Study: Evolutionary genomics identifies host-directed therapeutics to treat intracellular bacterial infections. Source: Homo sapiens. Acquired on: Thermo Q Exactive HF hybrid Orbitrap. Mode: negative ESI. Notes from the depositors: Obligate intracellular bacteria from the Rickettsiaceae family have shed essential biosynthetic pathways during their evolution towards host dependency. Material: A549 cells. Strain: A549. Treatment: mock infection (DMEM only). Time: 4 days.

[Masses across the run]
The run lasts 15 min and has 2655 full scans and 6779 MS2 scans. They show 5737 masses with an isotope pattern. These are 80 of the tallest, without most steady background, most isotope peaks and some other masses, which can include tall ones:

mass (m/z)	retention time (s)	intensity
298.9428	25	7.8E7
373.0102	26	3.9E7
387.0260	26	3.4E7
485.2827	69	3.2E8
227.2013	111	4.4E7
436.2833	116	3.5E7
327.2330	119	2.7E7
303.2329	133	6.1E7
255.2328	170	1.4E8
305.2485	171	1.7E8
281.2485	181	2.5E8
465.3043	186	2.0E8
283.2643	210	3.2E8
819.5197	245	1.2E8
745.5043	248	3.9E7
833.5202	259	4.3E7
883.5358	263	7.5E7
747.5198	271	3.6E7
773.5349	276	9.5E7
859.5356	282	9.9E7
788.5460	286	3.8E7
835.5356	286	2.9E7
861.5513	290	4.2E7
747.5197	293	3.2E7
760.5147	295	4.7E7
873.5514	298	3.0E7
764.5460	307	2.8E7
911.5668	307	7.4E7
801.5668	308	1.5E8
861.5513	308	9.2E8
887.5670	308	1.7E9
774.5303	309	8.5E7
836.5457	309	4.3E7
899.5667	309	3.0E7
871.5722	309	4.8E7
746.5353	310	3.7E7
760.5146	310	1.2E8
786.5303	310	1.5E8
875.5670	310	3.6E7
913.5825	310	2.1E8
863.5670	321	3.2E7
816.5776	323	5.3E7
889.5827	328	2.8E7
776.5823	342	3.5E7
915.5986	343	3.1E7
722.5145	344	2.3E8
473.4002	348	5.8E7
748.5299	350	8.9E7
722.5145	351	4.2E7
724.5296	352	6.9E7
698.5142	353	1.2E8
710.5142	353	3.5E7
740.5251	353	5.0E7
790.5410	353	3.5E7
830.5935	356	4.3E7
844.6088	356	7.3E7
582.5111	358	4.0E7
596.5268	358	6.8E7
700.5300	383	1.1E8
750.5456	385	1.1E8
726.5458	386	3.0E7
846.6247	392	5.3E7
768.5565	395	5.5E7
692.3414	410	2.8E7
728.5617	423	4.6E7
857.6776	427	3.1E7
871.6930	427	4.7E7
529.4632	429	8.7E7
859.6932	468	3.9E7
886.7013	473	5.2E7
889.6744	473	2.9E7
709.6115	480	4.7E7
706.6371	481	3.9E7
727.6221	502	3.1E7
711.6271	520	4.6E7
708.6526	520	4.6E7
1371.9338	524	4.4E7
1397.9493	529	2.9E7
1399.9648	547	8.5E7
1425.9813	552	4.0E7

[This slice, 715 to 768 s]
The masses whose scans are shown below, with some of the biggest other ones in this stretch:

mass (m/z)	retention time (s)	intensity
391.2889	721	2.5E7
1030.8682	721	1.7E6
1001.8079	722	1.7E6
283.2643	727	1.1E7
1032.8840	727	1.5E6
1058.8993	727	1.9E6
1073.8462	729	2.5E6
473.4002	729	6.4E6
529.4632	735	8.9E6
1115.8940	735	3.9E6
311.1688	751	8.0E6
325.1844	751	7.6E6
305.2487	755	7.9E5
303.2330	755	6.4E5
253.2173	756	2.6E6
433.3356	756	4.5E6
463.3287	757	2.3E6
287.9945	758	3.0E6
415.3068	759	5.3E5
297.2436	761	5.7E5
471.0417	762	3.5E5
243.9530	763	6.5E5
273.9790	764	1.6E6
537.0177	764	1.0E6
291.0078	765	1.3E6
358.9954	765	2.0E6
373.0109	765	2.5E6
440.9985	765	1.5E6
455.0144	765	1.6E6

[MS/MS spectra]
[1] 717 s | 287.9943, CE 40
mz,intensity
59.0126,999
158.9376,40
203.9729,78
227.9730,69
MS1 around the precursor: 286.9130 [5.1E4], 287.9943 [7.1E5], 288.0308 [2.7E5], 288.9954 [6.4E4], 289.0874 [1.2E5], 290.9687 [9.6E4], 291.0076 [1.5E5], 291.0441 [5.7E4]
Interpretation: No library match. Tentative formulas, best first: C8H6N3O7S-, score 0.09.

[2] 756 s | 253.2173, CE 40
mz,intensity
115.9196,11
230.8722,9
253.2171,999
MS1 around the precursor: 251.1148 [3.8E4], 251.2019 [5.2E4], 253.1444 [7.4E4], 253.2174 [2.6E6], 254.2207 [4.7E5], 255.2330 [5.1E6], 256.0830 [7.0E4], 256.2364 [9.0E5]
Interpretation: Tentative composition C16H29O2-. A better scan would help confirm this.

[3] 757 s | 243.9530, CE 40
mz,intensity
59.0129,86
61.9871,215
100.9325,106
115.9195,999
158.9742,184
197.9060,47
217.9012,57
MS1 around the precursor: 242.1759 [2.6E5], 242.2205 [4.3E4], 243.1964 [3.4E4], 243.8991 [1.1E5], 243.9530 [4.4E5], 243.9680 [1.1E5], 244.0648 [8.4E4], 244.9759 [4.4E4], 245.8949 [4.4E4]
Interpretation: Likely inorganic or metal-containing ion. Confidence 0.80.

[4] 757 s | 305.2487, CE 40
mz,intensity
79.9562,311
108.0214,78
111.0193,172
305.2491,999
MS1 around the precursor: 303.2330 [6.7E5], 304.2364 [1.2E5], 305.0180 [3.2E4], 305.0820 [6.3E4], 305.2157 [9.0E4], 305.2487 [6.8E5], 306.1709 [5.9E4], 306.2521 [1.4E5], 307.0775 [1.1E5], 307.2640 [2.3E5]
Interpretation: Tentative composition C20H33O2-. A better scan would help confirm this.

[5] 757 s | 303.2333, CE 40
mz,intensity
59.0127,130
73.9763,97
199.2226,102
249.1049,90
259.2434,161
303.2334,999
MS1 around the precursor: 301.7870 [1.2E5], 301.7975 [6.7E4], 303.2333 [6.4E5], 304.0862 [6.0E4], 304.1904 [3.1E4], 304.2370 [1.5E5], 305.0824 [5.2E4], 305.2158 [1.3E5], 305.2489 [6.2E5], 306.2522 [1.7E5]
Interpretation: Ion C20H31O2-, likely [M-H]- of C20H32O2; structure open.

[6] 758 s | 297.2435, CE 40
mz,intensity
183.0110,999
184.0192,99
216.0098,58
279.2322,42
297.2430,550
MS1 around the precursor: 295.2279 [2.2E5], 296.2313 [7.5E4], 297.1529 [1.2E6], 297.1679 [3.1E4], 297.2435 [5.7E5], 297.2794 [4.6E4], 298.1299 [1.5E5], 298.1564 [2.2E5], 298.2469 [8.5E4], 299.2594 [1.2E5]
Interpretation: Ion formula C18H33O3-; adduct and structure open. The spectrum may be mixed.

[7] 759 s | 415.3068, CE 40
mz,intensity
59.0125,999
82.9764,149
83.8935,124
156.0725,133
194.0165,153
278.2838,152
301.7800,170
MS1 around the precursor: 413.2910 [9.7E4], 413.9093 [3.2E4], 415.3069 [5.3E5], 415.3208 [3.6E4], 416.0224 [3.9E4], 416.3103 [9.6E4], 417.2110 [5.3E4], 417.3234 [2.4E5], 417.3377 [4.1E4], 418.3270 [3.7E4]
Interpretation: Tentative composition C23H43O6-. A better scan would help confirm this.

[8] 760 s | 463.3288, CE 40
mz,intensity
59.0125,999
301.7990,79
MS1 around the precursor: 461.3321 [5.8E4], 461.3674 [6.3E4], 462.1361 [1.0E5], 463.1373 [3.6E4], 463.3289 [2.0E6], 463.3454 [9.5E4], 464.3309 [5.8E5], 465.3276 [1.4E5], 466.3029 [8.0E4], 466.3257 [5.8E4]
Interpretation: Tentative composition C24H47O8-. A better scan would help confirm this.

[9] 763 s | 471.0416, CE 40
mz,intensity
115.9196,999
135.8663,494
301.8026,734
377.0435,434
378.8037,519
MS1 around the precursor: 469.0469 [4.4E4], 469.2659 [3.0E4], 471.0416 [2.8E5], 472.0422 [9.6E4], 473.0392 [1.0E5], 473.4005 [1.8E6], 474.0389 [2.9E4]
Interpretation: Likely inorganic or metal-containing ion. Confidence 0.65.

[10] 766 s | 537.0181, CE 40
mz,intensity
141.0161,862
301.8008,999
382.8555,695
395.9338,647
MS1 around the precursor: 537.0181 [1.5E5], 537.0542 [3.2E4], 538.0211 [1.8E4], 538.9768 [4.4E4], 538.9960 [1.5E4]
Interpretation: Likely inorganic or metal-containing ion. Confidence 0.65.

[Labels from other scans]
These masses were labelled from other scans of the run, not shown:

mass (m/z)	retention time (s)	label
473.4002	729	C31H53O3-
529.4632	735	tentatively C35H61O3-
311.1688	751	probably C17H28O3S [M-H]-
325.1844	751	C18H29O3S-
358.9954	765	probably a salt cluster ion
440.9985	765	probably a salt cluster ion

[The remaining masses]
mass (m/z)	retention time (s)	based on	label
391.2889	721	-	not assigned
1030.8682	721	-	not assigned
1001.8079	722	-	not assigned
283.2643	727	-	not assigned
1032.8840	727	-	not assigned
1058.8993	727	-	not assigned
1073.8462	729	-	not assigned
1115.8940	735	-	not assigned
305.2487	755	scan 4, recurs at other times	tentatively C20H33O2- (perhaps background, or a peak's tail)
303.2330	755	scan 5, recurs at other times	probably C20H32O2 [M-H]- (perhaps background, or a peak's tail)
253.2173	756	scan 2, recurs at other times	tentatively C16H29O2- (perhaps background, or a peak's tail)
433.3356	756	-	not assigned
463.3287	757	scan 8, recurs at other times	tentatively C24H47O8- (perhaps background, or a peak's tail)
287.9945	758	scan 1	not assigned
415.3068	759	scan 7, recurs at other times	tentatively C23H43O6- (perhaps background, or a peak's tail)
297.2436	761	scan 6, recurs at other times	probably C18H33O3- (the spectrum may be mixed) (perhaps background, or a peak's tail)
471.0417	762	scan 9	probably an inorganic or metal-containing ion
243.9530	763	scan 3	probably an inorganic or metal-containing ion
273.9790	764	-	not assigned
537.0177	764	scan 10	probably an inorganic or metal-containing ion
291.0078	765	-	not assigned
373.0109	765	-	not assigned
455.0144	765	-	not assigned